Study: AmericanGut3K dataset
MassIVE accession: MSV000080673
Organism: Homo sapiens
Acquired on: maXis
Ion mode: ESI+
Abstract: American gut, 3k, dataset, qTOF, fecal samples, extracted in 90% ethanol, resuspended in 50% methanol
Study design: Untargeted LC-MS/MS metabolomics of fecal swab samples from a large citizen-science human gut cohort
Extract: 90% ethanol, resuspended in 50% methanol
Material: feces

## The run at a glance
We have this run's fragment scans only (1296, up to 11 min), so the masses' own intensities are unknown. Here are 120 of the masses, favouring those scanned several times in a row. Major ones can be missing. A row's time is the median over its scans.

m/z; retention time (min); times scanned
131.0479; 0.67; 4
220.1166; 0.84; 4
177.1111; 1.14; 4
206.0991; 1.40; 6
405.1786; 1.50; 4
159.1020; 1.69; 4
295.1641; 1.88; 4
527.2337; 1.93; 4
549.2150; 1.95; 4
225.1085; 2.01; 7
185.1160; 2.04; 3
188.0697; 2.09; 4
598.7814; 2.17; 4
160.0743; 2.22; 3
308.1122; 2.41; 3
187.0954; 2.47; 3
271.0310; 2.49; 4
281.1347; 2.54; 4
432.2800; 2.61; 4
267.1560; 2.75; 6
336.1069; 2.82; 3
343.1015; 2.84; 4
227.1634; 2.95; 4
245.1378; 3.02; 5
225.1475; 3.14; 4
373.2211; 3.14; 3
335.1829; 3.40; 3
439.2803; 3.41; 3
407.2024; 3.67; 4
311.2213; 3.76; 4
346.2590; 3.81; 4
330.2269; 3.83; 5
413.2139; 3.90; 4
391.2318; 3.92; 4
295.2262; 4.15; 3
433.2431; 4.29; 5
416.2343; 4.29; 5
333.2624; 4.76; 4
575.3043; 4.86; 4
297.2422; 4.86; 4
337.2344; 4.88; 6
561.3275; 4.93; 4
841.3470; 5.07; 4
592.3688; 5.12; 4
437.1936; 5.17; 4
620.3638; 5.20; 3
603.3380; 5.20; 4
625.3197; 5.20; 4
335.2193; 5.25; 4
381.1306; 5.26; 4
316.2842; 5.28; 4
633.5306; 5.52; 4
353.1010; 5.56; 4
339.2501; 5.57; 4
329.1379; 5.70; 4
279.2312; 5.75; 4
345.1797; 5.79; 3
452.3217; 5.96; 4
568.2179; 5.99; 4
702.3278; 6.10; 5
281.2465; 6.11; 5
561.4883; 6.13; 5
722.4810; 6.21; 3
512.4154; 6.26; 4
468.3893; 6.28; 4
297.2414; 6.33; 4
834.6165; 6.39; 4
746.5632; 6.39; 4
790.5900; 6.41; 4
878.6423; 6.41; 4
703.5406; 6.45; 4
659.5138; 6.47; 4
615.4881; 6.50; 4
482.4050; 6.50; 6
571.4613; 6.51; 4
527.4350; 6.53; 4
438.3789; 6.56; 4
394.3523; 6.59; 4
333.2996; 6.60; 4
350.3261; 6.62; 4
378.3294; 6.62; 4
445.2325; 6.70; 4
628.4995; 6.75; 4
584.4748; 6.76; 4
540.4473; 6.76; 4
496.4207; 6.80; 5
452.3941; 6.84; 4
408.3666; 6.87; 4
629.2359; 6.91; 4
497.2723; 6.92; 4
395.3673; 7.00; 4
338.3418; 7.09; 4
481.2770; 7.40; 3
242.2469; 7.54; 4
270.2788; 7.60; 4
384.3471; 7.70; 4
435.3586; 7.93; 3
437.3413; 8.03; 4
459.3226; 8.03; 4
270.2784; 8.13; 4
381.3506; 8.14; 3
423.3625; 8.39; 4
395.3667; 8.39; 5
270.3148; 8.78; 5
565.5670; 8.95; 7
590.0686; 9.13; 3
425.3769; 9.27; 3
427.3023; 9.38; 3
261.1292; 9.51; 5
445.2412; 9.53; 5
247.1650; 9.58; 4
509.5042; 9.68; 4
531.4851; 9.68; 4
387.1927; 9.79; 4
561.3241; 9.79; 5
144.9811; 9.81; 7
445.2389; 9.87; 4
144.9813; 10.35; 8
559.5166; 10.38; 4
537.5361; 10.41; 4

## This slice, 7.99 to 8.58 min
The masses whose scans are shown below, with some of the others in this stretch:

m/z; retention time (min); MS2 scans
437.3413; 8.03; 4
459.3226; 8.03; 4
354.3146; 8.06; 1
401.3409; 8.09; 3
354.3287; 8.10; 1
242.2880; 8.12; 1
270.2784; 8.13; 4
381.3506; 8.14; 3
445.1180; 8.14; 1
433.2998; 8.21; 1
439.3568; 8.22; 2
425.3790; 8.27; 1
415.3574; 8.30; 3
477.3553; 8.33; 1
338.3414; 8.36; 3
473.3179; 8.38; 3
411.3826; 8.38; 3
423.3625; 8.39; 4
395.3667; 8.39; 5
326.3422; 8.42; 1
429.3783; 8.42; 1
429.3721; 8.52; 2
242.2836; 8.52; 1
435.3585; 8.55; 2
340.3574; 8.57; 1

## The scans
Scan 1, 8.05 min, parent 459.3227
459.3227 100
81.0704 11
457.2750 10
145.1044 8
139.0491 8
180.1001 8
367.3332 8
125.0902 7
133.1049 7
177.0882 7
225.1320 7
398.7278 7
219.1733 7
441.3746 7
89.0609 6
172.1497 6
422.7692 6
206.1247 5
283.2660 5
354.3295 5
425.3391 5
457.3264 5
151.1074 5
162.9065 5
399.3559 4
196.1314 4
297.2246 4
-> Best ion formula, uncertain: C30H44NaO2+. Another ion of the same compound would help confirm this.

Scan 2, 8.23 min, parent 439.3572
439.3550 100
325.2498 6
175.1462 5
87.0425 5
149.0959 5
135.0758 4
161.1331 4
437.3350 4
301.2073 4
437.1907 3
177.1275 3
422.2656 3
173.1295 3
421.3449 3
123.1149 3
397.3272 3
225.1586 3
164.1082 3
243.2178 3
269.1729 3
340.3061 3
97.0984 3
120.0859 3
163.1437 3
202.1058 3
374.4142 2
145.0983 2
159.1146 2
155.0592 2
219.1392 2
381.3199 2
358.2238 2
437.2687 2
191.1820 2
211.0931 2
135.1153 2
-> Neutral losses: H2O to 421.3449. Ion formula C30H47O2+; adduct and structure open.

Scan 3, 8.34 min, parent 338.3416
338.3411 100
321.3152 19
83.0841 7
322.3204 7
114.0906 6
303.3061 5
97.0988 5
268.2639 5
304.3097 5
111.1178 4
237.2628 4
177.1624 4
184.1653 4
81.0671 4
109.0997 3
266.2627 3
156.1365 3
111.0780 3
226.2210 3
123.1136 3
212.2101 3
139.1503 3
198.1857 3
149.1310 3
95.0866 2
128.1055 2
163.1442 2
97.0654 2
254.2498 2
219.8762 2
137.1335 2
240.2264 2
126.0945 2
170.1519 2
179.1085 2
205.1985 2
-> Neutral losses: NH3 to 321.3152. Ion formula C22H44NO+; adduct and structure open. A better scan would help confirm this.

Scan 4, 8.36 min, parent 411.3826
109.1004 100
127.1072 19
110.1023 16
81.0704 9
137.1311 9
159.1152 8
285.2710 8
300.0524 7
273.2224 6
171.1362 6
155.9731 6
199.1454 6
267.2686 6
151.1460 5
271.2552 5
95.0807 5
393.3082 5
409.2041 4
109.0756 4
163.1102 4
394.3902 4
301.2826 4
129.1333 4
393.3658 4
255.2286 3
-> Ion formula C26H51O3+; adduct and structure open. A better scan would help confirm this. Estimated probability 0.94.

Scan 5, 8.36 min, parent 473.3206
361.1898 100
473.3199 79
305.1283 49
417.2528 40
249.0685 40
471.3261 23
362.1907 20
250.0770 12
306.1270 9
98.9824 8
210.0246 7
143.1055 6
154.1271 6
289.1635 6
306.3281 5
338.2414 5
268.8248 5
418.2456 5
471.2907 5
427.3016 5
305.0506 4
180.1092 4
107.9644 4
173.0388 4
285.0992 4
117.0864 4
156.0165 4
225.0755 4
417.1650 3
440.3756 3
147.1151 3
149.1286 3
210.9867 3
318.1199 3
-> Ion C29H46O3P+, likely [M+H]+ of C29H45O3P; structure open. Estimated probability 0.90.
Chance of each structure for C29H45O3P [M+H]+: CC(C)(C)c1ccc(OP(C)(=O)Oc2ccc(C(C)(C)C)cc2C(C)(C)C)c(C(C)(C)C)c1, p=25%; bis(2,4-ditert-butylphenyl) methyl phosphite, COP(Oc1ccc(C(C)(C)C)cc1C(C)(C)C)Oc1ccc(C(C)(C)C)cc1C(C)(C)C, p=14%; Cc1cc(C(C)(C)C)c(OP(O)Oc2ccc(C(C)(C)C)cc2C(C)(C)C)c(C(C)(C)C)c1, p=11%; something else, p=50%

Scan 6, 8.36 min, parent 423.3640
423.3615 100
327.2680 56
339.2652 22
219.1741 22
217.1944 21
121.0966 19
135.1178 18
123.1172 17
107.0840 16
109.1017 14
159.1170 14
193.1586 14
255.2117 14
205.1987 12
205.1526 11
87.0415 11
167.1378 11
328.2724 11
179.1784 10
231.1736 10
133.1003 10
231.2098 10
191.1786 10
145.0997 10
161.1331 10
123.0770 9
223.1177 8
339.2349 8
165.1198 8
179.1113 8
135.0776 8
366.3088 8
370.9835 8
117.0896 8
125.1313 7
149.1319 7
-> Best ion formula, uncertain: C30H47O+. A better scan would help confirm this. Estimated probability 0.80.

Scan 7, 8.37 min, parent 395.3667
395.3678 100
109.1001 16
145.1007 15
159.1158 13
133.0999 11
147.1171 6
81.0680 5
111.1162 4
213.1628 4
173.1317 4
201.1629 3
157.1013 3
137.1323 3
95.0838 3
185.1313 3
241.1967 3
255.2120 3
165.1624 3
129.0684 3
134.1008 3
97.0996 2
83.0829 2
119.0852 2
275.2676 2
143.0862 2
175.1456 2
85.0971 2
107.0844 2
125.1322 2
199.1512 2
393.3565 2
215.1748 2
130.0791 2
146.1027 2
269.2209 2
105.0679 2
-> Best ion formula, uncertain: C29H47+. Estimated probability 0.82.

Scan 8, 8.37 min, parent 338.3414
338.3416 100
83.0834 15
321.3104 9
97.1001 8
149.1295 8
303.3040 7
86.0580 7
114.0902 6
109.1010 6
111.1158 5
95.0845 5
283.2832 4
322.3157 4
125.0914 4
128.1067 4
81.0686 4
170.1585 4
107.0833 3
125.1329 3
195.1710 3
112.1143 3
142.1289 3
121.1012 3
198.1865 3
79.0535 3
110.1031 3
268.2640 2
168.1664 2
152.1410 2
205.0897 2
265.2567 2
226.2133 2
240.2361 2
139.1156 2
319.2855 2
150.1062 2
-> Neutral losses: H2O + NH3 to 303.3040. Ion formula C22H44NO+; adduct and structure open.

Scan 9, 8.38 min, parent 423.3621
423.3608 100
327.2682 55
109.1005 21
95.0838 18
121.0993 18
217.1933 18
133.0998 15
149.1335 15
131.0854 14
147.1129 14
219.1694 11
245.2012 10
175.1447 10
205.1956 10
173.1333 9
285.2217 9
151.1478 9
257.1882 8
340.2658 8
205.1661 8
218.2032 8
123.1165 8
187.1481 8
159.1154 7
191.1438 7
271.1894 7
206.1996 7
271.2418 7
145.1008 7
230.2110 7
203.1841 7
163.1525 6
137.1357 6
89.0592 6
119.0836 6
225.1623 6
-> Ion formula C30H47O+; adduct and structure open. A better scan would help confirm this.

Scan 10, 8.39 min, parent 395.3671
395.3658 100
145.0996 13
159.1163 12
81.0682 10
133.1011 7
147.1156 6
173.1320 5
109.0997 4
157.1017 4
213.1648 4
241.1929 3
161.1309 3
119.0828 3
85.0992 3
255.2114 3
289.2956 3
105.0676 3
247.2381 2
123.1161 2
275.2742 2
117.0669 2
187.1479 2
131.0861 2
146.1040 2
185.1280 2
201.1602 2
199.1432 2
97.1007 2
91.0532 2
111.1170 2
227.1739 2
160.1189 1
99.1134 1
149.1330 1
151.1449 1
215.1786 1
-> Ion formula C29H47+; adduct and structure open. A better scan would help confirm this.

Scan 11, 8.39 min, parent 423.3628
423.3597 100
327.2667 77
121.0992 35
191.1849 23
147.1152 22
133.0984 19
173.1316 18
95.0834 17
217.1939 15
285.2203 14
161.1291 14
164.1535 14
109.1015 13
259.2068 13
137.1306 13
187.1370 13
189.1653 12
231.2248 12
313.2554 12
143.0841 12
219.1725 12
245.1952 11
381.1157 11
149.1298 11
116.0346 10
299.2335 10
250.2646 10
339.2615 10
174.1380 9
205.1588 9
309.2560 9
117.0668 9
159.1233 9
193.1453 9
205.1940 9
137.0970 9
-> Best ion formula, uncertain: C30H47O+.

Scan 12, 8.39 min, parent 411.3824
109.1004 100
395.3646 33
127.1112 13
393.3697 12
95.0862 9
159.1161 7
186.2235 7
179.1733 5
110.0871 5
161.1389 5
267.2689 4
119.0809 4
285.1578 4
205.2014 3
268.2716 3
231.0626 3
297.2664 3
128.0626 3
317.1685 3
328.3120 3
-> Neutral losses: H2O to 393.3697. Best ion formula, uncertain: C26H51O3+. Estimated probability 0.85.
Chance of each structure for C26H50O3 [M+H]+: 4-(oxolan-2-yl)butan-2-yl octadecanoate, CCCCCCCCCCCCCCCCCC(=O)OC(C)CCC1CCCO1, p=9%; octyl (Z,12R)-12-hydroxyoctadec-9-enoate, CCCCCCCCOC(=O)CCCCCCCC=CCC(O)CCCCCC, p=6%; 6-(oxiran-2-yl)hexyl octadecanoate, CCCCCCCCCCCCCCCCCC(=O)OCCCCCCC1CO1, p=5%; something else, p=80%

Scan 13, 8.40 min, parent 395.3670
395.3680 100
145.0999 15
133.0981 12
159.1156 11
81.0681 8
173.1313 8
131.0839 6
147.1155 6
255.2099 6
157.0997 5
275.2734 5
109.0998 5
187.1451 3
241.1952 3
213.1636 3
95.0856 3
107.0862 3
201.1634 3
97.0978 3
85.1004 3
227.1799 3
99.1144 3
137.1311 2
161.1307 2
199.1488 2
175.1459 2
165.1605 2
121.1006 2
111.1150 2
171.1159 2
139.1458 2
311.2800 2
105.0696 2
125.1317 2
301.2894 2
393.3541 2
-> Best ion formula, uncertain: C29H47+. Estimated probability 0.88.
Chance of each structure: Ikshusterol, CCC(CCC(C)C1CCC2C3C(O)C=C4CC(O)CCC4(C)C3CCC12C)C(C)C as [M+H-2H2O]+, p=19%; Stigmast-4-ene-3,6-diol, CCC(CCC(C)C1CCC2C3CC(O)C4=CC(O)CCC4(C)C3CCC12C)C(C)C as [M+H-2H2O]+, p=4%; CCC(CCC(C)C1CCC2C3C=CC4=CC=CCC4(C)C3CCC12C)C(C)C as [M+H]+, p=4%; something else, p=73%

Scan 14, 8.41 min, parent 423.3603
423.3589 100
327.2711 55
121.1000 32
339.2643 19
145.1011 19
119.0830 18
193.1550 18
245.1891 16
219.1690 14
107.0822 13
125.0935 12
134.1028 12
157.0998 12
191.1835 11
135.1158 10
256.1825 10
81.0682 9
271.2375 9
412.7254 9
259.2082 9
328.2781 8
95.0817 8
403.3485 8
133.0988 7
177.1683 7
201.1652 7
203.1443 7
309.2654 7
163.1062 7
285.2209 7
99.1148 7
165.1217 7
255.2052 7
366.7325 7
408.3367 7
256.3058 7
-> Best ion formula, uncertain: C30H47O+. A better scan would help confirm this.

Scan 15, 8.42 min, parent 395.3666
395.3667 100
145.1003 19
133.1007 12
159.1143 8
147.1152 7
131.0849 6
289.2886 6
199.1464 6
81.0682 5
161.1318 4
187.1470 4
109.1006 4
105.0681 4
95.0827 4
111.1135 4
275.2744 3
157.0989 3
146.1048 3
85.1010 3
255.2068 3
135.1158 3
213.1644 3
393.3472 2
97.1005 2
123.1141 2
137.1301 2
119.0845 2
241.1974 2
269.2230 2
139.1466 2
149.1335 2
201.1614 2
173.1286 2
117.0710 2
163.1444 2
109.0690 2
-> Best ion formula, uncertain: C29H47+. Estimated probability 0.88.
Chance of each structure: Ikshusterol, CCC(CCC(C)C1CCC2C3C(O)C=C4CC(O)CCC4(C)C3CCC12C)C(C)C as [M+H-2H2O]+, p=19%; Stigmast-4-ene-3,6-diol, CCC(CCC(C)C1CCC2C3CC(O)C4=CC(O)CCC4(C)C3CCC12C)C(C)C as [M+H-2H2O]+, p=4%; CCC(CCC(C)C1CCC2C3C=CC4=CC=CCC4(C)C3CCC12C)C(C)C as [M+H]+, p=4%; something else, p=73%

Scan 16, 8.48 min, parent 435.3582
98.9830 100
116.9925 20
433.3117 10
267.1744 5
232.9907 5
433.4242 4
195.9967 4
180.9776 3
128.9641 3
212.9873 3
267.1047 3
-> [M+H]+ of C24H51O4P; a weak lead is Tris(2-ethylhexyl)phosphate, CCCCC(CC)COP(=O)(OCC(CC)CCCC)OCC(CC)CCCC or something close to it. A better scan would help confirm this. Estimated probability 0.51.
Chance of each structure for C24H51O4P [M+H]+: Tris(2-ethylhexyl)phosphate, CCCCC(CC)COP(=O)(OCC(CC)CCCC)OCC(CC)CCCC, p=27%; trioctyl phosphate, CCCCCCCCOP(=O)(OCCCCCCCC)OCCCCCCCC, p=3%; something else, p=70%

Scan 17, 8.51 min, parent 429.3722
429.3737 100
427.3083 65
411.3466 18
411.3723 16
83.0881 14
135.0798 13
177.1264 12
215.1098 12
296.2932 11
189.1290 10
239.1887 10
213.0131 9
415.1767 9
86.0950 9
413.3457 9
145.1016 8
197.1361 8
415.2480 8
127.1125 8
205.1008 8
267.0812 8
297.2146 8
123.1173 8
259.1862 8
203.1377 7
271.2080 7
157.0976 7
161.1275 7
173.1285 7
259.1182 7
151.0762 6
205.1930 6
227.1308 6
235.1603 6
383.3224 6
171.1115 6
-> By mass alone: 145.1016 C11H13+, 127.1125 C8H15O+, 123.1173 C9H15+. No formula scored well. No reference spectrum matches.

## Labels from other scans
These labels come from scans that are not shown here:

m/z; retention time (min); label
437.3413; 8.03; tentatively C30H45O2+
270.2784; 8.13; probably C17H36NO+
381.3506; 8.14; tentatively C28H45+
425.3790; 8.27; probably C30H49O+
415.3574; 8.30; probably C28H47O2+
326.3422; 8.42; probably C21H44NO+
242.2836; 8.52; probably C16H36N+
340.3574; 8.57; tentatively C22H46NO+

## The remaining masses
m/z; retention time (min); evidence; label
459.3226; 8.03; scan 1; tentatively C30H44NaO2+
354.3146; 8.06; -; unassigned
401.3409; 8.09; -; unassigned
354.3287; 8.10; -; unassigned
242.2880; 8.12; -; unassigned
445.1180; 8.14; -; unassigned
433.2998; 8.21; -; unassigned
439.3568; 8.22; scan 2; probably C30H47O2+
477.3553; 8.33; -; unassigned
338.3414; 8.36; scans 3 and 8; probably C22H44NO+
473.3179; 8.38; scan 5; probably C29H45O3P [M+H]+
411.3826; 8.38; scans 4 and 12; probably C26H51O3+
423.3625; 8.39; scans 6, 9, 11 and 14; tentatively C30H47O+
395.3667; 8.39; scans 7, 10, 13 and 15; tentatively C29H47+
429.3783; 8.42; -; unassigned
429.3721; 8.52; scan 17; unassigned
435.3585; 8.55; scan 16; tentatively Tris(2-ethylhexyl)phosphate or an isomer, C24H51O4P [M+H]+, usually a lab contaminant